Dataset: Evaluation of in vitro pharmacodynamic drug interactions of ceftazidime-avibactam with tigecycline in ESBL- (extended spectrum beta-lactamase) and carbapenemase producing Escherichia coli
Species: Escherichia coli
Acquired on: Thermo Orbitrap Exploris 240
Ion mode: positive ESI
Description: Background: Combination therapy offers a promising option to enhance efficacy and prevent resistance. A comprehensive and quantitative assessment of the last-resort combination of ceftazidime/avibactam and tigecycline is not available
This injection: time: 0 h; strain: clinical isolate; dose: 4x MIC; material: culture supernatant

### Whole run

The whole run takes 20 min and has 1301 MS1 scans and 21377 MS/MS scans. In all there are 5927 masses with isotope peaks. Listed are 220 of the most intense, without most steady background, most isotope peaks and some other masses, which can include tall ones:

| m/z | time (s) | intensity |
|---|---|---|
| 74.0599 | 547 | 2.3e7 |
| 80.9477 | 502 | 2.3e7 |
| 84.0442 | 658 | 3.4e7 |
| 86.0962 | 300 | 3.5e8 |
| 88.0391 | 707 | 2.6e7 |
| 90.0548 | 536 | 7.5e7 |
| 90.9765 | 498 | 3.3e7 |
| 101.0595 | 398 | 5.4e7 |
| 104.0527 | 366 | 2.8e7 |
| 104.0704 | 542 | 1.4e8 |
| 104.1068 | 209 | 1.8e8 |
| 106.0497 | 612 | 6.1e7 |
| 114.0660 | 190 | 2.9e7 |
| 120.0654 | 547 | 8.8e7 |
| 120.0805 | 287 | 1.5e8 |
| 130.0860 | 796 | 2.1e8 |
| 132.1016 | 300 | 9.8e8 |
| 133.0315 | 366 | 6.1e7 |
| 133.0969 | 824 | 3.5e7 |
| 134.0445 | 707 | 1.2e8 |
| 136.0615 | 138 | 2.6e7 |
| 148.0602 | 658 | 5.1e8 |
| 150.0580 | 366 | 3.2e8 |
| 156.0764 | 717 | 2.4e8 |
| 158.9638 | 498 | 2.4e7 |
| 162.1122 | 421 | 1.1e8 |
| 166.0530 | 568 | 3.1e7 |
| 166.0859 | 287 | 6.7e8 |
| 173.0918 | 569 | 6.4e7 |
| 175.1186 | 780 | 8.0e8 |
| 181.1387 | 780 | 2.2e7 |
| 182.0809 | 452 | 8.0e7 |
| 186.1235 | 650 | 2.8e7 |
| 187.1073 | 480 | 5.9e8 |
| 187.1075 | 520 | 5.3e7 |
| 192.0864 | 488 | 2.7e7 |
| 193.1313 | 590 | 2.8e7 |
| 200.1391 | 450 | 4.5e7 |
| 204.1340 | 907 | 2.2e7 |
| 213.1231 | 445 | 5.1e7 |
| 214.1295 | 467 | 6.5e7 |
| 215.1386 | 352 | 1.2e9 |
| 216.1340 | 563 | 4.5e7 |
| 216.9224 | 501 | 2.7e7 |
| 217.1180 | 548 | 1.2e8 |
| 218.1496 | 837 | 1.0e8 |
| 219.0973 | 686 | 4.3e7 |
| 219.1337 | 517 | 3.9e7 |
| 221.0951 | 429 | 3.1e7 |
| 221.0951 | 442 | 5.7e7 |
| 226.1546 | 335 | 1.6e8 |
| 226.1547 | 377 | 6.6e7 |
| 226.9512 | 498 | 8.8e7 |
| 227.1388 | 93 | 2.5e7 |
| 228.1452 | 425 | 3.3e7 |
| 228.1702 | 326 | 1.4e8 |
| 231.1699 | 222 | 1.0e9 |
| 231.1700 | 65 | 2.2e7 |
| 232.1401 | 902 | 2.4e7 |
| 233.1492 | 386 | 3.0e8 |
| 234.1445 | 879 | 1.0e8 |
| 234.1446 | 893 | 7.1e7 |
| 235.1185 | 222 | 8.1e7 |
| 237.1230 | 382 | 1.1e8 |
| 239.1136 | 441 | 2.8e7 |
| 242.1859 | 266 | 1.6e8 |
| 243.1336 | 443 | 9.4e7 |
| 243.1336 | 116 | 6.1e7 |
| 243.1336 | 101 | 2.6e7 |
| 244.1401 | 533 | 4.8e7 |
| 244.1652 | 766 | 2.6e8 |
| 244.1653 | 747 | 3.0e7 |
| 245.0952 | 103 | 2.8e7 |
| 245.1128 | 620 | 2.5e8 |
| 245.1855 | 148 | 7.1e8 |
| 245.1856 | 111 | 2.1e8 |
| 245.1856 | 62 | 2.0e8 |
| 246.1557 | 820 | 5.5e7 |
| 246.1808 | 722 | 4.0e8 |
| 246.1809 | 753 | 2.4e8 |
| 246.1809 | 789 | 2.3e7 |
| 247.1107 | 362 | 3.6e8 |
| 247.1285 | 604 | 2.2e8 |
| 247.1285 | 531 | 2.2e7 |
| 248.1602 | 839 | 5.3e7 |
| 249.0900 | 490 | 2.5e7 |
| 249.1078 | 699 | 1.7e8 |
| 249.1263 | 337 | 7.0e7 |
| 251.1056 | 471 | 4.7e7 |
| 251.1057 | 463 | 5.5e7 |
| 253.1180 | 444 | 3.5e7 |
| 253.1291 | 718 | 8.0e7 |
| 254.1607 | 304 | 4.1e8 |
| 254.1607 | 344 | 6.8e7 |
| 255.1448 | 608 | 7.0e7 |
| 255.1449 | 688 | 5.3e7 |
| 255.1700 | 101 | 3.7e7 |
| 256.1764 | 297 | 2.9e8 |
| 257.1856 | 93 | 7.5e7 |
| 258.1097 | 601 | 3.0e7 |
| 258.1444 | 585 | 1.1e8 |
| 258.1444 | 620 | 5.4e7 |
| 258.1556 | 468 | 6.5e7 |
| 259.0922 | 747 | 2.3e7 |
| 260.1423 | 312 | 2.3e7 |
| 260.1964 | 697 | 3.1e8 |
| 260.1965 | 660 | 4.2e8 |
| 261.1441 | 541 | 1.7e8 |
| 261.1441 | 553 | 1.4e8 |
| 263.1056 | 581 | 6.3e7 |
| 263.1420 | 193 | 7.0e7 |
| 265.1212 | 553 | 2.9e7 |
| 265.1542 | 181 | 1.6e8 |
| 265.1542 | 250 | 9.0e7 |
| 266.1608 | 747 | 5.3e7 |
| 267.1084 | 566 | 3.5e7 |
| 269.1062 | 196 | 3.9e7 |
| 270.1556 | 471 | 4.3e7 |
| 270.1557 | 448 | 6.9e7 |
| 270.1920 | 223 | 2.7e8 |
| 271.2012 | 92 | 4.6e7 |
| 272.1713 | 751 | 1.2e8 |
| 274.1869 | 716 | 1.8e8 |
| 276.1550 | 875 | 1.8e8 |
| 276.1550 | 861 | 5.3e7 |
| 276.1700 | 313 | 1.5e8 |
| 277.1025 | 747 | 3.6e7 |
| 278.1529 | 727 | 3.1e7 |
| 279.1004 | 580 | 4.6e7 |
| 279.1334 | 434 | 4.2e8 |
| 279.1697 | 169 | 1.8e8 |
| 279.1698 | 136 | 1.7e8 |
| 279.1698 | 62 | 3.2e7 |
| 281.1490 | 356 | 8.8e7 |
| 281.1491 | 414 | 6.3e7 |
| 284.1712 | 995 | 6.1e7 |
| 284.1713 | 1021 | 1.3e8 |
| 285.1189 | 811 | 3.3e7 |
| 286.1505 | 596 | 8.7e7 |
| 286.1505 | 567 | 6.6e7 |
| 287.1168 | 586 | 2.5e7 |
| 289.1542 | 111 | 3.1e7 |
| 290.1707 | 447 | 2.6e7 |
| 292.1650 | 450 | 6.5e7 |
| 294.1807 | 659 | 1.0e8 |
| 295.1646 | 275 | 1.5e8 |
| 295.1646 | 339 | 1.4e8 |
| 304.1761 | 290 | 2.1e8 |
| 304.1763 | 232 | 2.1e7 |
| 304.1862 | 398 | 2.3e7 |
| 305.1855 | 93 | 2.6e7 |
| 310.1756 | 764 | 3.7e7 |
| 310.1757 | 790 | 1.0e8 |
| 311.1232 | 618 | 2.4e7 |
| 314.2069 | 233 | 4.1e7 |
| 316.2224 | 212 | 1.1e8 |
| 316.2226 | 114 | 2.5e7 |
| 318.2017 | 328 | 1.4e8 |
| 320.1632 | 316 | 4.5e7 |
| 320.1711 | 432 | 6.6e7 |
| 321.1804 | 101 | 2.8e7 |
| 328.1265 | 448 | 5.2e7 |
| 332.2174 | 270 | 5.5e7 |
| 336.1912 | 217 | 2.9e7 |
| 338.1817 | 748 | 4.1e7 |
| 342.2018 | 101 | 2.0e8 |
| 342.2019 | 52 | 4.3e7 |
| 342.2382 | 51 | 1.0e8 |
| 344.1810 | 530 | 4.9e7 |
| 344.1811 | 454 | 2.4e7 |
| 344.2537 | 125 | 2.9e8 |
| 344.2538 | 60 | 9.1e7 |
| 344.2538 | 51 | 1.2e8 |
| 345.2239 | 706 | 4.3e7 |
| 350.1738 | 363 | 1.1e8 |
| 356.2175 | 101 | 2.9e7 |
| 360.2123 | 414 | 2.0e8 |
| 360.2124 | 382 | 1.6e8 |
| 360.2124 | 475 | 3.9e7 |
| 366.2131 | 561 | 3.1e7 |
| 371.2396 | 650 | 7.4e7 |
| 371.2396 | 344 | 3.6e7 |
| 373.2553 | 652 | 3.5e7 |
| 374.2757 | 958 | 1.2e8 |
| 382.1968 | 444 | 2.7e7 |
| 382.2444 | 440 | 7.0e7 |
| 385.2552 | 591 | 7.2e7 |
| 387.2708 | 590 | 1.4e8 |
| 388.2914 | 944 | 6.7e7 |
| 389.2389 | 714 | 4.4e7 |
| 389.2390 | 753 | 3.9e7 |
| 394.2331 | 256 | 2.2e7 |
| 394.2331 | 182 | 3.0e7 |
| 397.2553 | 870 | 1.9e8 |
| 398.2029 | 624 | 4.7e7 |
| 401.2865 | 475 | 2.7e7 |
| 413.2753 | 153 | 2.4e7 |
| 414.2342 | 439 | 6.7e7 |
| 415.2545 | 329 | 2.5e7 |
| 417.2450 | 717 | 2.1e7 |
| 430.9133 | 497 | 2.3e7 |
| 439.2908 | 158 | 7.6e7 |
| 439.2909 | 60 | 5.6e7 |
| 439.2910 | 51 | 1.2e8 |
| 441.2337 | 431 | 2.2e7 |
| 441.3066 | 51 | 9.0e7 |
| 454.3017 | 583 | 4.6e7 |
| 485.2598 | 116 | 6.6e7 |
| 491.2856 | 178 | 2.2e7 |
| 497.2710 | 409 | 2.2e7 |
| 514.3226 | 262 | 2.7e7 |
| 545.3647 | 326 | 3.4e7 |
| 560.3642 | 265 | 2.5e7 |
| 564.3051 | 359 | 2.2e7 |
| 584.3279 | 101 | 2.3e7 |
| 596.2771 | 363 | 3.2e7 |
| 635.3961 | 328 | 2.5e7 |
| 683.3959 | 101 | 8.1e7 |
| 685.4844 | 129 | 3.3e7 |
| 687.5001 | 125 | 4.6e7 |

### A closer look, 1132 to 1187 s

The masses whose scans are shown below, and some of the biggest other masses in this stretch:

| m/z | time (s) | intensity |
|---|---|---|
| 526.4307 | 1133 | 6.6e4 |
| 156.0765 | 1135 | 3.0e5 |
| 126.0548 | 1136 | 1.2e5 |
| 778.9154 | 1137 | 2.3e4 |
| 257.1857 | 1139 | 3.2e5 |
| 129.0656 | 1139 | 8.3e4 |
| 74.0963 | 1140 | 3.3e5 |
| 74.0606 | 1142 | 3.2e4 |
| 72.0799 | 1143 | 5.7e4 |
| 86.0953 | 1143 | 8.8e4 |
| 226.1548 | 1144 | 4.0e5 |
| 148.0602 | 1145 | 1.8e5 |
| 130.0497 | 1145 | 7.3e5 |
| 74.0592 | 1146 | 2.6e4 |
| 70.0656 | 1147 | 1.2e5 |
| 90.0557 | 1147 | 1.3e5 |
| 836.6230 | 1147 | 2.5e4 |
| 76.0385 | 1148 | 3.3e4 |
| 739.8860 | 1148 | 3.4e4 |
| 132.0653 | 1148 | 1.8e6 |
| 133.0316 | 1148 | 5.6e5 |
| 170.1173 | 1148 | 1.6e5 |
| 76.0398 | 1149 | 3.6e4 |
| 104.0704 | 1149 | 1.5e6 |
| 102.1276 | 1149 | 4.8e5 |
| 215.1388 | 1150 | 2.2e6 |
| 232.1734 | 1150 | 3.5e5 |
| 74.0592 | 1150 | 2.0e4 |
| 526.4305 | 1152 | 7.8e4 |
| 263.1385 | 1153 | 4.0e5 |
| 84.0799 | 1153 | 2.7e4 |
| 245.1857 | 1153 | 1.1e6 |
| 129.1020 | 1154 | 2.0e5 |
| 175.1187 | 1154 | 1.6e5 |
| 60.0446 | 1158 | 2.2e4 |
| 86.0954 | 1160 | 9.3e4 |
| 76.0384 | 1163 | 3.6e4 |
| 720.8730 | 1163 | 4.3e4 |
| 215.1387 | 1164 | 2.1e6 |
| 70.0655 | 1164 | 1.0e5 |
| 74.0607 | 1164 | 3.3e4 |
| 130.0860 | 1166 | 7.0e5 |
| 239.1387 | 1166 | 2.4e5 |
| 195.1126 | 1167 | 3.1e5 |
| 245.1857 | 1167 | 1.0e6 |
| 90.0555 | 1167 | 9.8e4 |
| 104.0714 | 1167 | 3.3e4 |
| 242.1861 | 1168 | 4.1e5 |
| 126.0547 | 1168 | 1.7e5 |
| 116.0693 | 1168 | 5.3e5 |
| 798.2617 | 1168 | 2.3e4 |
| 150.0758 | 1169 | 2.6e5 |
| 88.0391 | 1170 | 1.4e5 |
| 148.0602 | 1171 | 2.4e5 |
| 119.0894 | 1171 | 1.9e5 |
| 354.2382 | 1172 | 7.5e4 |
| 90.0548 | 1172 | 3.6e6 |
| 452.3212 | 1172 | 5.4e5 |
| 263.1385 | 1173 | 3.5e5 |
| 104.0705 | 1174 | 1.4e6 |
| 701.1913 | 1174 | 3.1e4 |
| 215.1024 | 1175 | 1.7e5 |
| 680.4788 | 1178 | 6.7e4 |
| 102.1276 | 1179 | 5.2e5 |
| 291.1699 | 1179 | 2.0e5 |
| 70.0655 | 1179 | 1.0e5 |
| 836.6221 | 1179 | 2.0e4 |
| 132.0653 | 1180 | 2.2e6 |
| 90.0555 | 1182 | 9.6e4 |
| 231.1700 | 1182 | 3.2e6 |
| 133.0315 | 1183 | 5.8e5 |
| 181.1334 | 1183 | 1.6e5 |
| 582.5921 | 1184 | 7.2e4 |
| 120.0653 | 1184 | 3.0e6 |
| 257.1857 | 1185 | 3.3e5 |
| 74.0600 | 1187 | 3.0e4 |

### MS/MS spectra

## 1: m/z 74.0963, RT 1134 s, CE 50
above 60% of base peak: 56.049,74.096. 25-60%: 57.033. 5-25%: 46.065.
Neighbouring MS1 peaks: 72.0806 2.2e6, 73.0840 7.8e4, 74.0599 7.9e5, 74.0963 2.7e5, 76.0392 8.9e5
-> Ion C4H12N+, likely [M+H]+ of C4H11N; structure open. The spectrum may be mixed.

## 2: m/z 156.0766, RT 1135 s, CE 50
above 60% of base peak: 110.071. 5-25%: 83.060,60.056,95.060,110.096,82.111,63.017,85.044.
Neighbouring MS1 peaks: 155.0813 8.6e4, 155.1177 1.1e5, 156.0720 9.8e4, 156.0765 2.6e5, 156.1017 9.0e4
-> Tentatively histidine, NC(Cc1c[nH]cn1)C(=O)O (C6H9N3O2, [M+H]+). (p = 0.60). Class: Carboxylic acids and derivatives.
Assigned peaks:
- 83.060 = C4H7N2+ (C2H3NO2 lost)
- 95.060 = C5H7N2+ (CH3NO2 lost)
- 110.071 = C5H8N3+ (CH2O2 lost)
Ranked candidates for C6H9N3O2 [M+H]+:
- histidine, NC(Cc1c[nH]cn1)C(=O)O: 0.60
- something else: 0.40

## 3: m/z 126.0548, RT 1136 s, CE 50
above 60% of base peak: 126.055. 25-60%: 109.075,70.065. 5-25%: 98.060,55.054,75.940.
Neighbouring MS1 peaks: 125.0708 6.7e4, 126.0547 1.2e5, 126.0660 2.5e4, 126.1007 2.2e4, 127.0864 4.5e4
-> Composition C6H8NO2+; not identified further. (p = 0.98).
Assigned peaks:
- 55.054 = C4H7+ (C2HNO2 lost)
- 70.065 = C4H8N+ (C2O2 lost)
- 98.060 = C5H8NO+ (CO lost)
- 126.055 = C6H8NO2+ (precursor)
Ranked candidates for C6H7NO2 [M+H]+:
- 1-methyl-3-azabicyclo[3.1.0]hexane-2,4-dione, CC12CC1C(=O)NC2=O: 0.08
- 4-cyclopropyl-3H-1,3-oxazol-2-one, O=c1[nH]c(C2CC2)co1: 0.05
- something else: 0.87

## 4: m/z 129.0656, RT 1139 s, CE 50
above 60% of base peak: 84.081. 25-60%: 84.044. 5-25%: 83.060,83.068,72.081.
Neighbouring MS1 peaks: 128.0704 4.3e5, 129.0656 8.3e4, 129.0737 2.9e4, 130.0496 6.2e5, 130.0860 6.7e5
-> Ion C5H9N2O2+, likely [M+H]+ of C5H8N2O2; structure open. Much of the strong signal is not assigned to this ion. The spectrum may be mixed.

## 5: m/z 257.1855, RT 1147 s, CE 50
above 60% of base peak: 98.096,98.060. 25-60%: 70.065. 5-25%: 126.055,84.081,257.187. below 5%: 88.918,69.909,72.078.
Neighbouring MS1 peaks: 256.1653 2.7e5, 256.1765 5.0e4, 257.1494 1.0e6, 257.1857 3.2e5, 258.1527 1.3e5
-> Ion formula probably C13H25N2O3+. (p = 0.83) The spectrum may be mixed.
Assigned peaks:
- 70.065 = C4H8N+
- 84.081 = C5H10N+
- 98.060 = C5H8NO+
- 98.096 = C6H12N+
- 126.055 = C6H8NO2+
- 257.187 = C13H25N2O3+ (precursor)

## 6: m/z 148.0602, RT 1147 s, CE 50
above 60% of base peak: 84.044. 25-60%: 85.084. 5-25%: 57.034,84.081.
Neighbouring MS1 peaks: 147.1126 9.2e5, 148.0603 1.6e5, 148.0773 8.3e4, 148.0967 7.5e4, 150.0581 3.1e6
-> Ion C5H10NO4+, likely [M+H]+ of C5H9NO4; structure open. (p = 0.83) The spectrum may be mixed.
Assigned peaks:
- 57.034 = C3H5O+ (C2H5NO3 lost)
- 84.044 = C4H6NO+ (CH2O2 + H2O lost)
Ranked candidates for C5H9NO4 [M+H]+:
- glutamic acid, NC(CCC(=O)O)C(=O)O: 0.37
- 4-Hydroxyglutamate semialdehyde, NC(CC(O)C=O)C(=O)O: 0.05
- NCCC(O)C(=O)C(=O)O (in silico): 0.03
- something else: 0.55

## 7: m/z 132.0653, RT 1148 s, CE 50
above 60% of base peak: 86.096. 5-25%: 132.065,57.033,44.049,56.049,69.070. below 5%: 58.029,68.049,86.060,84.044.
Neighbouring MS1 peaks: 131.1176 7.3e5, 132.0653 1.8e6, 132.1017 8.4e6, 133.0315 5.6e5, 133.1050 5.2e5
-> Composition C5H10NO3+; not identified further. Much of the strong signal is not assigned to this ion. The spectrum may be mixed.

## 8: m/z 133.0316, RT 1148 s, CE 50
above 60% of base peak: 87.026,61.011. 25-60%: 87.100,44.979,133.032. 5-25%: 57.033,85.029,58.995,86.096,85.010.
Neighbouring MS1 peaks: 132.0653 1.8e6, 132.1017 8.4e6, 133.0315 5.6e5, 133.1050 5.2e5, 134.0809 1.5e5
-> Precursor loses CH2O2 to 87.026. Low-mass fragments fit 85.029 C4H5O2+, 57.033 C3H5O+. No confident formula. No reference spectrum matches. The spectrum may be mixed.

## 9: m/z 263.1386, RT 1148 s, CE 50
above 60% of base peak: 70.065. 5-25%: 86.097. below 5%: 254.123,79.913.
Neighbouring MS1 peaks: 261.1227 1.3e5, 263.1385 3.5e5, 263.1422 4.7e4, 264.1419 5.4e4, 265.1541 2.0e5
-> Ion C14H19N2O3+, likely [M+H]+ of C14H18N2O3; structure open. (p = 0.72). Class: Carboxylic acids and derivatives.
Assigned peaks:
- 70.065 = C4H8N+
- 86.097 = C5H12N+
Ranked candidates for C14H18N2O3 [M+H]+:
- Prolylyphenylalanine, O=C(O)C(Cc1ccccc1)NC(=O)C1CCCN1: 0.29
- something else: 0.71

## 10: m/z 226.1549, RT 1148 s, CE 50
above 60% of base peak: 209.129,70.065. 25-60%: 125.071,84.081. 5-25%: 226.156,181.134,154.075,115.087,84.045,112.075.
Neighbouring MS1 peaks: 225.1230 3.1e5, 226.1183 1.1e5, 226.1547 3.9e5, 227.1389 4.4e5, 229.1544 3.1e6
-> Ion C11H20N3O2+, likely [M+H]+ of C11H19N3O2; structure open. (p = 0.82). Class: Carboxylic acids and derivatives.
Assigned peaks:
- 70.065 = C4H8N+
- 84.045 = C4H6NO+
- 84.081 = C5H10N+
- 112.075 = C6H10NO+
- 115.087 = C5H11N2O+
- 125.071 = C6H9N2O+
- 209.129 = C11H17N2O2+ (NH3 lost)
- 226.156 = C11H20N3O2+ (precursor)

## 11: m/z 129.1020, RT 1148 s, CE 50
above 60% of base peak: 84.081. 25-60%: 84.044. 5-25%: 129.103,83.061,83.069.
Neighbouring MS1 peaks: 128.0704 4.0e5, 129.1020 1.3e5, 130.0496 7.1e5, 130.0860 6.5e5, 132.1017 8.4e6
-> Ion C6H13N2O+, likely [M+H]+ of C6H12N2O; structure open. (p = 0.88).
Assigned peaks:
- 83.061 = C4H7N2+ (C2H6O lost)
- 84.044 = C4H6NO+ (C2H7N lost)
- 84.081 = C5H10N+ (CH3NO lost)
- 129.103 = C6H13N2O+ (precursor)
Ranked candidates for C6H12N2O [M+H]+:
- NC1CCCCNC1=O: 0.26
- Piperidine-2-carboxamide, NC(=O)C1CCCCN1: 0.06
- 5-(dimethylamino)pyrrolidin-2-one, CN(C)C1CCC(=O)N1: 0.05
- something else: 0.63

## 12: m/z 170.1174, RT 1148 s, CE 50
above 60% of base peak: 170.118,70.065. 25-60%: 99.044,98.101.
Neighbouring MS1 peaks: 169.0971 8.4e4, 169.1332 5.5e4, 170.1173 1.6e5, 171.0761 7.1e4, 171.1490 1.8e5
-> Ion C9H16NO2+, likely [M+H]+ of C9H15NO2; structure open. (p = 0.80).
Assigned peaks:
- 70.065 = C4H8N+
- 99.044 = C5H7O2+ (C4H9N lost)
- 170.118 = C9H16NO2+ (precursor)
Ranked candidates for C9H15NO2 [M+H]+:
- 2-[methyl(prop-2-enyl)amino]ethyl prop-2-enoate, C=CCN(C)CCOC(=O)C=C: 0.07
- 2-pyrrolidin-1-ylethyl prop-2-enoate, C=CC(=O)OCCN1CCCC1: 0.04
- something else: 0.89

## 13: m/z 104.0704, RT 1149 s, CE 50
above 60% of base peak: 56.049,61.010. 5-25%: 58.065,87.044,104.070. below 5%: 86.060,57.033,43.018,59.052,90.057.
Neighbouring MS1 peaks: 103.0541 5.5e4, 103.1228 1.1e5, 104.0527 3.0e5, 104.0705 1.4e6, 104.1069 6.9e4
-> Ion C4H10NO2+, likely [M+H]+ of C4H9NO2; structure open. (p = 0.86).
Assigned peaks:
- 56.049 = C3H6N+ (CH4O2 lost)
- 57.033 = C3H5O+ (CH5NO lost)
- 58.065 = C3H8N+ (CH2O2 lost)
- 86.060 = C4H8NO+ (H2O lost)
- 87.044 = C4H7O2+ (NH3 lost)
- 104.070 = C4H10NO2+ (precursor)
Ranked candidates for C4H9NO2 [M+H]+:
- (3-aminooxetan-3-yl)methanol, NC1(CO)COC1: 0.11
- something else: 0.89

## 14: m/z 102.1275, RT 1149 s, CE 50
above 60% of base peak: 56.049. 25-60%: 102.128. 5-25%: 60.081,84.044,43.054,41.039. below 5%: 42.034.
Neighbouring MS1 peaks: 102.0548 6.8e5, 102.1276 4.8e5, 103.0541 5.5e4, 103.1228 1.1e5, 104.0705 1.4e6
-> Ion C6H16N+, likely [M+H]+ of C6H15N; structure open. The spectrum may be mixed.

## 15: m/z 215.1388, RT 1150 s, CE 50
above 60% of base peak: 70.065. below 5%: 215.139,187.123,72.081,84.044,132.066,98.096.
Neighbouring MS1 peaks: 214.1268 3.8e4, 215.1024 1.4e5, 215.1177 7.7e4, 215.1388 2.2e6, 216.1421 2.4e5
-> Likely H-Pro-Val-OH, CC(C)C(NC(=O)C1CCCN1)C(=O)O or a close isomer (C10H18N2O3, [M+H]+). (p = 0.78). Class: Carboxylic acids and derivatives.
Assigned peaks:
- 70.065 = C4H8N+
- 215.139 = C10H19N2O3+ (precursor)

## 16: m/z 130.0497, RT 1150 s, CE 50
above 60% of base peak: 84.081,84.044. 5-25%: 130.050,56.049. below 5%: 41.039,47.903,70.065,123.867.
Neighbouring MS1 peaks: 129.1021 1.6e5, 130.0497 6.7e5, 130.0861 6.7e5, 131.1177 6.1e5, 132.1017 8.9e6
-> Composition C5H8NO3+; not identified further. The spectrum may be mixed.

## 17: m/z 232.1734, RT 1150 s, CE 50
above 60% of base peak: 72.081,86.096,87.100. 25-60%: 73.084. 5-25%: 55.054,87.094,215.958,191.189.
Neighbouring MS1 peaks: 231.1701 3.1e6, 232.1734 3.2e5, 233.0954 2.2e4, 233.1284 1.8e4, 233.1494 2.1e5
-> Tentatively ValylIsoleucine, CCC(C)C(NC(=O)C(N)C(C)C)C(=O)O or a related isomer (C11H22N2O3, [M+H]+). (p = 0.51) Class: Carboxylic acids and derivatives. What was isolated is the M+1 isotope of that ion.

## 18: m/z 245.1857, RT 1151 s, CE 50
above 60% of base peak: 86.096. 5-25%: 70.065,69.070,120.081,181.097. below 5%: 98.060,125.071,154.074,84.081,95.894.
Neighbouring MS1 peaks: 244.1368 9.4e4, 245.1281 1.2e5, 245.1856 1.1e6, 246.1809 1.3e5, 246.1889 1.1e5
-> Tentatively H-Leu-Ile-OH, CCC(C)C(NC(=O)C(N)CC(C)C)C(=O)O or a related isomer (C12H24N2O3, [M+H]+). (p = 0.57). Class: Carboxylic acids and derivatives.
Assigned peaks:
- 69.070 = C5H9+
- 70.065 = C4H8N+
- 86.096 = C5H12N+
- 98.060 = C5H8NO+
- 120.081 = C8H10N+

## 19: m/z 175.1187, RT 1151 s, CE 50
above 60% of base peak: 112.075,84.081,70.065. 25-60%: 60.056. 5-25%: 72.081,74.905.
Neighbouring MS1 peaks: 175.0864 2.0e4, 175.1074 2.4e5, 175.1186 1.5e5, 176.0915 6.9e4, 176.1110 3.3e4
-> Likely Arginine, NC(N)=NCCCC(N)C(=O)O (C6H14N4O2, [M+H]+). (p = 0.75) Class: Carboxylic acids and derivatives. The spectrum may be mixed.
Assigned peaks:
- 70.065 = C4H8N+
- 72.081 = C4H10N+
- 84.081 = C5H10N+ (CH5N3O2 lost)
Ranked candidates for C6H14N4O2 [M+H]+:
- Arginine, NC(N)=NCCCC(N)C(=O)O: 0.75
- something else: 0.25

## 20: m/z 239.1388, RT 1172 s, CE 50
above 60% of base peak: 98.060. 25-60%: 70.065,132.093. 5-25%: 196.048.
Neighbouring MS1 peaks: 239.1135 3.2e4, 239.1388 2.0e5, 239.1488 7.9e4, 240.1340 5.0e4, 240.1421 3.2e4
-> Ion formula probably C12H19N2O3+. (p = 0.62).
Assigned peaks:
- 70.065 = C4H8N+
- 98.060 = C5H8NO+
- 132.093 = C10H12+•

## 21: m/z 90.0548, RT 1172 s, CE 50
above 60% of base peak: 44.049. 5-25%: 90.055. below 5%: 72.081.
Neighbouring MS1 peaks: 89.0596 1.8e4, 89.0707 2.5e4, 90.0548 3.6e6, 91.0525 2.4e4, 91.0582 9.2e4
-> Tentatively Alanine, CC(N)C(=O)O (C3H7NO2, [M+H]+). (p = 0.51). Class: Carboxylic acids and derivatives.
Assigned peaks:
- 44.049 = C2H6N+ (CH2O2 lost)
- 90.055 = C3H8NO2+ (precursor)
Ranked candidates for C3H7NO2 [M+H]+:
- Alanine, CC(N)C(=O)O: 0.51
- Sarcosine, CNCC(=O)O: 0.13
- something else: 0.36

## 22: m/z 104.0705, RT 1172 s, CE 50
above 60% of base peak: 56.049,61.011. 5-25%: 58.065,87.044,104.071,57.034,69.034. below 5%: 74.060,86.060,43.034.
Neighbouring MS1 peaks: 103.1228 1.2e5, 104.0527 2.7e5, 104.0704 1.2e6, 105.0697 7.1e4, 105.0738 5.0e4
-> Ion C4H10NO2+, likely [M+H]+ of C4H9NO2; structure open. (p = 0.86).
Assigned peaks:
- 56.049 = C3H6N+ (CH4O2 lost)
- 57.034 = C3H5O+ (CH5NO lost)
- 58.065 = C3H8N+ (CH2O2 lost)
- 69.034 = C4H5O+ (H2O + NH3 lost)
- 74.060 = C3H8NO+ (CH2O lost)
- 87.044 = C4H7O2+ (NH3 lost)
- 104.071 = C4H10NO2+ (precursor)
Ranked candidates for C4H9NO2 [M+H]+:
- (3-aminooxetan-3-yl)methanol, NC1(CO)COC1: 0.11
- something else: 0.89

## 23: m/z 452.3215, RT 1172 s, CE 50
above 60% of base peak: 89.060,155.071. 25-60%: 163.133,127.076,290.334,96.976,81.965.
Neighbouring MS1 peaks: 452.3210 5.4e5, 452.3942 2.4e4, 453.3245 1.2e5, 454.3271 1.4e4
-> Tentatively Bis[2-(2-butoxyethoxy)ethyl] hexandioate, CCCCOCCOCCOC(=O)CCCCC(=O)OCCOCCOCCCC or a related isomer (C22H42O8, [M+NH4]+). (p = 0.69).
Assigned peaks:
- 89.060 = C4H9O2+
- 127.076 = C7H11O2+
- 155.071 = C8H11O3+
- 163.133 = C8H19O3+
Ranked candidates for C22H42O8 [M+NH4]+:
- Bis[2-(2-butoxyethoxy)ethyl] hexandioate, CCCCOCCOCCOC(=O)CCCCC(=O)OCCOCCOCCCC: 0.34
- bis[2-(2-butoxyethoxy)ethyl] 3-methylpentanedioate, CCCCOCCOCCOC(=O)CC(C)CC(=O)OCCOCCOCCCC: 0.07
- bis[2-(2-butoxyethoxy)ethyl] 2,3-dimethylbutanedioate, CCCCOCCOCCOC(=O)C(C)C(C)C(=O)OCCOCCOCCCC: 0.05
- bis[2-(2-butoxyethoxy)ethyl] 2-methylpentanedioate, CCCCOCCOCCOC(=O)CCC(C)C(=O)OCCOCCOCCCC: 0.04
- bis[2-[2-(2-methylpropoxy)ethoxy]ethyl] hexanedioate, CC(C)COCCOCCOC(=O)CCCCC(=O)OCCOCCOCC(C)C: 0.04
- something else: 0.46

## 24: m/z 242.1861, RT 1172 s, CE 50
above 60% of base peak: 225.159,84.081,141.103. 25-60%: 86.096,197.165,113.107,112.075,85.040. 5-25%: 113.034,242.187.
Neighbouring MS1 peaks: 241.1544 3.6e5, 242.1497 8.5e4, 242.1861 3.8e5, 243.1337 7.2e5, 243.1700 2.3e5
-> Ion C12H24N3O2+, likely [M+H]+ of C12H23N3O2; structure open. (p = 0.74).
Assigned peaks:
- 84.081 = C5H10N+
- 85.040 = C3H5N2O+
- 86.096 = C5H12N+
- 112.075 = C6H10NO+
- 113.034 = C4H5N2O2+
- 113.107 = C6H13N2+
- 141.103 = C7H13N2O+
- 197.165 = C11H21N2O+ (CH3NO lost)
- 225.159 = C12H21N2O2+ (NH3 lost)
- 242.187 = C12H24N3O2+ (precursor)
Ranked candidates for C12H23N3O2 [M+H]+:
- 3-(4-aminobutyl)-6-(2-methylpropyl)piperazine-2,5-dione, CC(C)CC1NC(=O)C(CCCCN)NC1=O: 0.34
- 3-(4-aminobutyl)-6-[(2S)-butan-2-yl]piperazine-2,5-dione, CCC(C)C1NC(=O)C(CCCCN)NC1=O (in silico): 0.12
- something else: 0.54

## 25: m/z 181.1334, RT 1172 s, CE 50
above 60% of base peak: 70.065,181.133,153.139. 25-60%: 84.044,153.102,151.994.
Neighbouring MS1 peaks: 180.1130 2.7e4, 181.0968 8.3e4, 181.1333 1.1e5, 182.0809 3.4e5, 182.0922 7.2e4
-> Ion C10H17N2O+, likely [M+H]+ of C10H16N2O; structure open. (p = 0.82).
Assigned peaks:
- 70.065 = C4H8N+
- 84.044 = C4H6NO+ (C6H11N lost)
- 153.102 = C8H13N2O+ (C2H4 lost)
- 153.139 = C9H17N2+ (CO lost)
- 181.133 = C10H17N2O+ (precursor)
Ranked candidates for C10H16N2O [M+H]+:
- 2-(3,4-dihydro-2H-pyrrol-4-yl)piperidine-1-carbaldehyde, O=CN1CCCCC1C1C=NCC1: 0.15
- Smipine, O=CN1CCCCC1C1=NCCC1: 0.05
- something else: 0.80

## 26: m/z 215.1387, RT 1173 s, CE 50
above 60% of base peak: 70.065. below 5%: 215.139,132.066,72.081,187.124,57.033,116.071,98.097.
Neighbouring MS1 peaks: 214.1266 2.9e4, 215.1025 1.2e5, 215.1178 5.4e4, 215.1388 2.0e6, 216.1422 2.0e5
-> Likely H-Pro-Val-OH, CC(C)C(NC(=O)C1CCCN1)C(=O)O or a close isomer (C10H18N2O3, [M+H]+). (p = 0.77). Class: Carboxylic acids and derivatives.
Assigned peaks:
- 70.065 = C4H8N+
- 215.139 = C10H19N2O3+ (precursor)

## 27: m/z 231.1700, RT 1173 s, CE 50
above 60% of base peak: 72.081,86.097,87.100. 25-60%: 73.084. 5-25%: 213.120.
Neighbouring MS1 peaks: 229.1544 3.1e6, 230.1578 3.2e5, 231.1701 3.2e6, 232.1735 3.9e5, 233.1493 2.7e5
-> Ion C11H23N2O3+, likely [M+H]+ of C11H22N2O3; structure open. (p = 0.80). Class: Carboxylic acids and derivatives.
Assigned peaks:
- 72.081 = C4H10N+
- 86.097 = C5H12N+
Ranked candidates for C11H22N2O3 [M+H]+:
- Valylleucine, CC(C)CC(NC(=O)C(N)C(C)C)C(=O)O: 0.15
- Leucylvaline, CC(C)CC(N)C(=O)NC(C(=O)O)C(C)C: 0.05
- something else: 0.80

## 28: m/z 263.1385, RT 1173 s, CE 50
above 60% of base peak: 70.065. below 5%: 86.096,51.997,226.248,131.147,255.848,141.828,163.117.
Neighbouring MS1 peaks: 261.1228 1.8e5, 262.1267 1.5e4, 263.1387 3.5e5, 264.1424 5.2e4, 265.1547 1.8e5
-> Ion formula probably C14H19N2O3+. (p = 0.73).
Assigned peaks:
- 70.065 = C4H8N+
- 86.096 = C5H12N+

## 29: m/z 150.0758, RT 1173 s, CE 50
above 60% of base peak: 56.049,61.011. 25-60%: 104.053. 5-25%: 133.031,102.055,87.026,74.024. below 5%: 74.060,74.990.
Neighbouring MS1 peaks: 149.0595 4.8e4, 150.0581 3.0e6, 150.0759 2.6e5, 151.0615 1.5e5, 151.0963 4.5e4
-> Ion C5H12NO4+, likely [M+H]+ of C5H11NO4; structure open. Much of the strong signal is not assigned to this ion. The spectrum may be mixed.

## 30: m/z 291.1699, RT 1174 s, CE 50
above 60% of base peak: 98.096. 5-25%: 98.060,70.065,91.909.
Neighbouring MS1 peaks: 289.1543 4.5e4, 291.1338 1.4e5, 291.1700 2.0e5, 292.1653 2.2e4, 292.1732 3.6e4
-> Tentatively ethyl piperidinoacetylaminobenzoate, CCOC(=O)c1ccc(NC(=O)CN2CCCCC2)cc1 or a related isomer (C16H22N2O3, [M+H]+). (p = 0.52). Class: Benzene and substituted derivatives.
Assigned peaks:
- 70.065 = C4H8N+
- 98.060 = C5H8NO+
- 98.096 = C6H12N+
Ranked candidates for C16H22N2O3 [M+H]+:
- ethyl piperidinoacetylaminobenzoate, CCOC(=O)c1ccc(NC(=O)CN2CCCCC2)cc1: 0.42
- CN1CCCCC1C(=O)NC(Cc1ccccc1)C(=O)O: 0.05
- something else: 0.53

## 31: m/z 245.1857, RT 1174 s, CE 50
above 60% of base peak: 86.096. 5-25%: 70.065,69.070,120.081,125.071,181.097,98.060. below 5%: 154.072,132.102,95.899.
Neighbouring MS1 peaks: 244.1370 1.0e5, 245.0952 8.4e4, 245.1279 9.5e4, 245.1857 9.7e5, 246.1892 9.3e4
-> Tentatively H-Leu-Ile-OH, CCC(C)C(NC(=O)C(N)CC(C)C)C(=O)O or a related isomer (C12H24N2O3, [M+H]+). (p = 0.57). Class: Carboxylic acids and derivatives.
Assigned peaks:
- 69.070 = C5H9+
- 70.065 = C4H8N+
- 86.096 = C5H12N+
- 98.060 = C5H8NO+
- 120.081 = C8H10N+
- 125.071 = C6H9N2O+

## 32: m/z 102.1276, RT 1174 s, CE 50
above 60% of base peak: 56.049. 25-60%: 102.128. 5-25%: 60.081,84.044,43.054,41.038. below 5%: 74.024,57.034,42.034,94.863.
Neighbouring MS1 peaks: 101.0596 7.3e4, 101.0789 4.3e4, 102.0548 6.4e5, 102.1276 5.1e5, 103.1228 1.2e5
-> Ion C6H16N+, likely [M+H]+ of C6H15N; structure open. The spectrum may be mixed.

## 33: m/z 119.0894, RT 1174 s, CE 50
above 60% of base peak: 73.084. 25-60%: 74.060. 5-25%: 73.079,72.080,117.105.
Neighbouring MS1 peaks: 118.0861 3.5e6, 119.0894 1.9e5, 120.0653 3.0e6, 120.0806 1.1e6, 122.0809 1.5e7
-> Precursor loses CH2O2 to 73.084. No confident formula. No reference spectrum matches.

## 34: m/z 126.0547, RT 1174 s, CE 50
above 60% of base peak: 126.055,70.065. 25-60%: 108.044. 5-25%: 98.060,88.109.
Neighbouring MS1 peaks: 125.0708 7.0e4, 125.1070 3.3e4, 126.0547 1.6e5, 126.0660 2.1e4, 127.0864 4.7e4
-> Ion C6H8NO2+, likely [M+H]+ of C6H7NO2; structure open. (p = 0.79).
Assigned peaks:
- 70.065 = C4H8N+ (C2O2 lost)
- 98.060 = C5H8NO+ (CO lost)
- 108.044 = C6H6NO+ (H2O lost)
- 126.055 = C6H8NO2+ (precursor)
Ranked candidates for C6H7NO2 [M+H]+:
- 2-methyl-1,2-dihydropyridine-3,4-dione, CC1NC=CC(=O)C1=O: 0.15
- 3-oxa-6-azatricyclo[3.2.1.02,4]octan-7-one, O=C1NC2CC1C1OC21: 0.04
- something else: 0.81

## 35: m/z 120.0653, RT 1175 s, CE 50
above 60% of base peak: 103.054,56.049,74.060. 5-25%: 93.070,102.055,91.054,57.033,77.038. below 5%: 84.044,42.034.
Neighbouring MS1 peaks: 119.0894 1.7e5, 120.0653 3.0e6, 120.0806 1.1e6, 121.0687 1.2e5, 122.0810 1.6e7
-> Composition C4H10NO3+; not identified further. (p = 1.00). Class: Carboxylic acids and derivatives.
Assigned peaks:
- 42.034 = C2H4N+ (C2H6O3 lost)
- 56.049 = C3H6N+ (CH2O2 + H2O lost)
- 57.033 = C3H5O+ (CH5NO2 lost)
- 74.060 = C3H8NO+ (CH2O2 lost)
- 84.044 = C4H6NO+ (2 H2O lost)
- 102.055 = C4H8NO2+ (H2O lost)

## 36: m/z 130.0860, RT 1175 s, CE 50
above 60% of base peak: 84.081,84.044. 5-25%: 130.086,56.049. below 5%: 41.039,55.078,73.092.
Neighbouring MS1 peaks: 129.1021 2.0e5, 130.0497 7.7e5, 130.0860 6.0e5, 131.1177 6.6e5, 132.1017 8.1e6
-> Tentatively Pipecolic acid, O=C(O)C1CCCCN1 (C6H11NO2, [M+H]+). (p = 0.70) Class: Carboxylic acids and derivatives. The spectrum may be mixed.
Assigned peaks:
- 41.039 = C3H5+ (C3H7NO2 lost)
- 56.049 = C3H6N+ (C3H6O2 lost)
- 84.044 = C4H6NO+ (C2H6O lost)
- 84.081 = C5H10N+ (CH2O2 lost)
- 130.086 = C6H12NO2+ (precursor)
Ranked candidates for C6H11NO2 [M+H]+:
- Pipecolic acid, O=C(O)C1CCCCN1: 0.70
- something else: 0.30

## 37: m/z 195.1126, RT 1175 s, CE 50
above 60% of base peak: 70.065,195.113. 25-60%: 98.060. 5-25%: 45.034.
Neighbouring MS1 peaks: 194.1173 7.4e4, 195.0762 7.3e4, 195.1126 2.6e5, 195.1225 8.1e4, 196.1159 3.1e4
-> Ion C10H15N2O2+, likely [M+H]+ of C10H14N2O2; structure open. (p = 0.80).
Assigned peaks:
- 45.034 = C2H5O+
- 70.065 = C4H8N+
- 98.060 = C5H8NO+ (C5H7NO lost)
- 195.113 = C10H15N2O2+ (precursor)
Ranked candidates for C10H14N2O2 [M+H]+:
- O=C1C2CCCN2C(=O)C2CCCN12: 0.37
- something else: 0.63

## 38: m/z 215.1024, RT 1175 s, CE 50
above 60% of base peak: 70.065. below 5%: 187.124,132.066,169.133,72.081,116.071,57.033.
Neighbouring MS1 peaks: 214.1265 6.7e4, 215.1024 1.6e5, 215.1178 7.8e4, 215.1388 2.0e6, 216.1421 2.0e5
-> Ion C9H15N2O4+, likely [M+H]+ of C9H14N2O4; structure open. (p = 0.88) Class: Carboxylic acids and derivatives. The spectrum may be mixed.
Assigned peaks:
- 70.065 = C4H8N+

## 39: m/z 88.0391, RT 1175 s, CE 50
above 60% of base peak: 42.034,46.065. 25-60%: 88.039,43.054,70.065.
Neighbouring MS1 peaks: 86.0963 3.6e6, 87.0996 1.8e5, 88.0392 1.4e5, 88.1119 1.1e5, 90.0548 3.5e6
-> Ion C3H6NO2+, likely [M+H]+ of C3H5NO2; structure open. The spectrum may be mixed.

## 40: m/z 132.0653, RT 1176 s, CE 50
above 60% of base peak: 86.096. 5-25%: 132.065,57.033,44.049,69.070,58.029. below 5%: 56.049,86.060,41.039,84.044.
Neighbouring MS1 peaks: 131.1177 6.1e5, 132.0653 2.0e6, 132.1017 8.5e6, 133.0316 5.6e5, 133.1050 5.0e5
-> Composition C5H10NO3+; not identified further. Much of the strong signal is not assigned to this ion. The spectrum may be mixed.

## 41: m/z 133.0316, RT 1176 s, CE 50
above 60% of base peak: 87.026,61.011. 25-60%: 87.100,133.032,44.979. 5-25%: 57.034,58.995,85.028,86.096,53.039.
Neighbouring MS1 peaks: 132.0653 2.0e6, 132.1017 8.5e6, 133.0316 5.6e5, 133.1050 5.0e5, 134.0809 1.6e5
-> Precursor loses CH2O2 to 87.026. Low-mass fragments fit 85.028 C4H5O2+, 57.034 C3H5O+, 53.039 C4H5+. No confident formula. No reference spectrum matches. The spectrum may be mixed.

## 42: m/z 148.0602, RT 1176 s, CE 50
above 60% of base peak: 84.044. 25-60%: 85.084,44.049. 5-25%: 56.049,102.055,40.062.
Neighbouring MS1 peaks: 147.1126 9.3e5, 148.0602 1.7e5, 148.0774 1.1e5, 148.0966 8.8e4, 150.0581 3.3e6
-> Tentatively glutamic acid, NC(CCC(=O)O)C(=O)O (C5H9NO4, [M+H]+). (p = 0.62) Class: Carboxylic acids and derivatives. The spectrum may be mixed.
Assigned peaks:
- 44.049 = C2H6N+
- 56.049 = C3H6N+ (C2H4O4 lost)
- 84.044 = C4H6NO+ (CH2O2 + H2O lost)
- 102.055 = C4H8NO2+ (CH2O2 lost)
Ranked candidates for C5H9NO4 [M+H]+:
- glutamic acid, NC(CCC(=O)O)C(=O)O: 0.62
- something else: 0.38

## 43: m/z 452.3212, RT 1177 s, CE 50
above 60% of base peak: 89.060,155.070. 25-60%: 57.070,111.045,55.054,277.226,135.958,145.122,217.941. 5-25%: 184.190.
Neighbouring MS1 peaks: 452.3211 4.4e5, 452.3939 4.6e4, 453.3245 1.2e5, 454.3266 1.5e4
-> Likely Bis[2-(2-butoxyethoxy)ethyl] hexandioate, CCCCOCCOCCOC(=O)CCCCC(=O)OCCOCCOCCCC or a close isomer (C22H42O8, [M+NH4]+). (p = 0.89).
Assigned peaks:
- 55.054 = C4H7+
- 57.070 = C4H9+
- 89.060 = C4H9O2+
- 111.045 = C6H7O2+
- 145.122 = C8H17O2+
- 155.070 = C8H11O3+
Ranked candidates for C22H42O8 [M+NH4]+:
- Bis[2-(2-butoxyethoxy)ethyl] hexandioate, CCCCOCCOCCOC(=O)CCCCC(=O)OCCOCCOCCCC: 0.44
- something else: 0.56

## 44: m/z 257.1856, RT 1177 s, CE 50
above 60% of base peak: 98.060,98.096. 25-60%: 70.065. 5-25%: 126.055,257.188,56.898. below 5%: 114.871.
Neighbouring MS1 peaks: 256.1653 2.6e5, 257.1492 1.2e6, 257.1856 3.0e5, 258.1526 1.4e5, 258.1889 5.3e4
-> Ion formula probably C13H25N2O3+. (p = 0.83) The spectrum may be mixed.
Assigned peaks:
- 70.065 = C4H8N+
- 98.060 = C5H8NO+
- 98.096 = C6H12N+
- 126.055 = C6H8NO2+
- 257.188 = C13H25N2O3+ (precursor)

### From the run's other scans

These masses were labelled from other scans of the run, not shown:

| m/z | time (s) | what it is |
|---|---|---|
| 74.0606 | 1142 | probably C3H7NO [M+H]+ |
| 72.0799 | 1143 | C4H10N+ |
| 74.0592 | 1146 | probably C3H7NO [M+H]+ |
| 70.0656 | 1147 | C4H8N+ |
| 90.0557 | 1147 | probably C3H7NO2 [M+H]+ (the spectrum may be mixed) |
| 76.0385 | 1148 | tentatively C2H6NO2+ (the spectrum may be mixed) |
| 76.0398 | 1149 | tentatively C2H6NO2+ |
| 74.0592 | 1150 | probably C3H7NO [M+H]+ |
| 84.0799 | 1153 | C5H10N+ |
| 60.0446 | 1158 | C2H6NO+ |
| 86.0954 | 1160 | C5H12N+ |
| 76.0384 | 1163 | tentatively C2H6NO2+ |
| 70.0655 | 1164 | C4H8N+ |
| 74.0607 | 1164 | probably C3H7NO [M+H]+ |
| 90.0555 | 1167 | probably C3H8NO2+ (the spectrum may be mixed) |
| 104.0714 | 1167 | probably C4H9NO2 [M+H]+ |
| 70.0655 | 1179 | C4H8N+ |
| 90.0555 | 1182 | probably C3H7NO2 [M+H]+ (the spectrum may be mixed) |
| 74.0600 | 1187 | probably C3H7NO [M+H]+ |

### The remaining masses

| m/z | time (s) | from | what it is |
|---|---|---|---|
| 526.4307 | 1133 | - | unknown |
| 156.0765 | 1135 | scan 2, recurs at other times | tentatively histidine, C6H9N3O2 [M+H]+ (perhaps background, or a peak's tail) |
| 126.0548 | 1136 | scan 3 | C6H8NO2+ |
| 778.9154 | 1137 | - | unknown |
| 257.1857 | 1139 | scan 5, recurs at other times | tentatively C13H25N2O3+ (the spectrum may be mixed) (perhaps background, or a peak's tail) |
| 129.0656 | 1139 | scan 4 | probably C5H8N2O2 [M+H]+ (the spectrum may be mixed) |
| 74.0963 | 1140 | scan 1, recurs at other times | probably C4H11N [M+H]+ (the spectrum may be mixed) (perhaps background, or a peak's tail) |
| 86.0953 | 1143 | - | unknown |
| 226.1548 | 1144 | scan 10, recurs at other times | probably C11H19N3O2 [M+H]+ (perhaps background, or a peak's tail) |
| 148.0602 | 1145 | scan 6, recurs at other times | probably C5H9NO4 [M+H]+ (the spectrum may be mixed) (perhaps background, or a peak's tail) |
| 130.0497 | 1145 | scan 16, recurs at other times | probably C5H8NO3+ (the spectrum may be mixed) (perhaps background, or a peak's tail) |
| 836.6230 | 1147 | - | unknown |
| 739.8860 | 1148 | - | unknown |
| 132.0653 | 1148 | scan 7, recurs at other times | probably C5H10NO3+ (the spectrum may be mixed) (perhaps background, or a peak's tail) |
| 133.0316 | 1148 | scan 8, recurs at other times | unknown (perhaps background, or a peak's tail) |
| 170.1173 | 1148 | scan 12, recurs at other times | probably C9H15NO2 [M+H]+ (perhaps background, or a peak's tail) |
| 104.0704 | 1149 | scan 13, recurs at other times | probably C4H9NO2 [M+H]+ (perhaps background, or a peak's tail) |
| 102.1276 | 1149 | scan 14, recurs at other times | probably C6H15N [M+H]+ (the spectrum may be mixed) (perhaps background, or a peak's tail) |
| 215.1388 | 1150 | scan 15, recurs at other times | likely H-Pro-Val-OH or an isomer, C10H18N2O3 [M+H]+ (perhaps background, or a peak's tail) |
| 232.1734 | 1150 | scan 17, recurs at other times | perhaps an isotope peak of C11H23N2O3+ (perhaps background, or a peak's tail) |
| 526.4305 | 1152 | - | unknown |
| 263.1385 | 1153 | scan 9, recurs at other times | probably C14H18N2O3 [M+H]+ (perhaps background, or a peak's tail) |
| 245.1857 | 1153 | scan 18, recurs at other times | tentatively H-Leu-Ile-OH or an isomer, C12H24N2O3 [M+H]+ (perhaps background, or a peak's tail) |
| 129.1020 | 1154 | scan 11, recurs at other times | probably C6H12N2O [M+H]+ (perhaps background, or a peak's tail) |
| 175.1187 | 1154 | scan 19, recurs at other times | likely Arginine, C6H14N4O2 [M+H]+ (the spectrum may be mixed) (perhaps background, or a peak's tail) |
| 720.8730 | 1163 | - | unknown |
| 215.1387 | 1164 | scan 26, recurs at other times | likely H-Pro-Val-OH or an isomer, C10H18N2O3 [M+H]+ (perhaps background, or a peak's tail) |
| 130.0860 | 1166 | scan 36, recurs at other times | tentatively Pipecolic acid, C6H11NO2 [M+H]+ (the spectrum may be mixed) (perhaps background, or a peak's tail) |
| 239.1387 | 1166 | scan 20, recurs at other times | tentatively C12H19N2O3+ (perhaps background, or a peak's tail) |
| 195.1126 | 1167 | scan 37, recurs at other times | probably C10H14N2O2 [M+H]+ (perhaps background, or a peak's tail) |
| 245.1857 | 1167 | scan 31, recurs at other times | tentatively H-Leu-Ile-OH or an isomer, C12H24N2O3 [M+H]+ (perhaps background, or a peak's tail) |
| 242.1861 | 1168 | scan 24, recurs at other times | probably C12H23N3O2 [M+H]+ (perhaps background, or a peak's tail) |
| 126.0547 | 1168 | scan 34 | probably C6H7NO2 [M+H]+ |
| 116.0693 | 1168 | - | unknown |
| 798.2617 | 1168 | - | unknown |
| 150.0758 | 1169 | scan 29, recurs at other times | probably C5H11NO4 [M+H]+ (the spectrum may be mixed) (perhaps background, or a peak's tail) |
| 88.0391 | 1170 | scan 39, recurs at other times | probably C3H5NO2 [M+H]+ (the spectrum may be mixed) (perhaps background, or a peak's tail) |
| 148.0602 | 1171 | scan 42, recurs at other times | tentatively glutamic acid, C5H9NO4 [M+H]+ (the spectrum may be mixed) (perhaps background, or a peak's tail) |
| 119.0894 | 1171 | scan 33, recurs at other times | unknown (perhaps background, or a peak's tail) |
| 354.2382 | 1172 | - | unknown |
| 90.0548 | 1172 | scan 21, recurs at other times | tentatively Alanine, C3H7NO2 [M+H]+ (perhaps background, or a peak's tail) |
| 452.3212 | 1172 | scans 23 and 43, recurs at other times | likely Bis[2-(2-butoxyethoxy)ethyl] hexandioate or an isomer, C22H42O8 [M+NH4]+, usually a lab contaminant (perhaps background, or a peak's tail) |
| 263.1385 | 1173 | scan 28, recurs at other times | tentatively C14H19N2O3+ (perhaps background, or a peak's tail) |
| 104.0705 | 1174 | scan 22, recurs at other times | probably C4H9NO2 [M+H]+ (perhaps background, or a peak's tail) |
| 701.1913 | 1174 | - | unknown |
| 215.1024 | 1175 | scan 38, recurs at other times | probably C9H14N2O4 [M+H]+ (the spectrum may be mixed) (perhaps background, or a peak's tail) |
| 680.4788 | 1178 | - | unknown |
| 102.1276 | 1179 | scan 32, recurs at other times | probably C6H15N [M+H]+ (the spectrum may be mixed) (perhaps background, or a peak's tail) |
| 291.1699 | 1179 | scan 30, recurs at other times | tentatively ethyl piperidinoacetylaminobenzoate or an isomer, C16H22N2O3 [M+H]+ (perhaps background, or a peak's tail) |
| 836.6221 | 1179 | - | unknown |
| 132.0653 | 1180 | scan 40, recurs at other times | probably C5H10NO3+ (the spectrum may be mixed) (perhaps background, or a peak's tail) |
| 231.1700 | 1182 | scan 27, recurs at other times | probably C11H22N2O3 [M+H]+ (perhaps background, or a peak's tail) |
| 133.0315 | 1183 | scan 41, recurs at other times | unknown (perhaps background, or a peak's tail) |
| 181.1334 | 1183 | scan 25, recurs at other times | probably C10H16N2O [M+H]+ (perhaps background, or a peak's tail) |
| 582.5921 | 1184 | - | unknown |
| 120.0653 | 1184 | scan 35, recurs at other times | C4H10NO3+ (perhaps background, or a peak's tail) |
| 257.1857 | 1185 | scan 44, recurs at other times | tentatively C13H25N2O3+ (the spectrum may be mixed) (perhaps background, or a peak's tail) |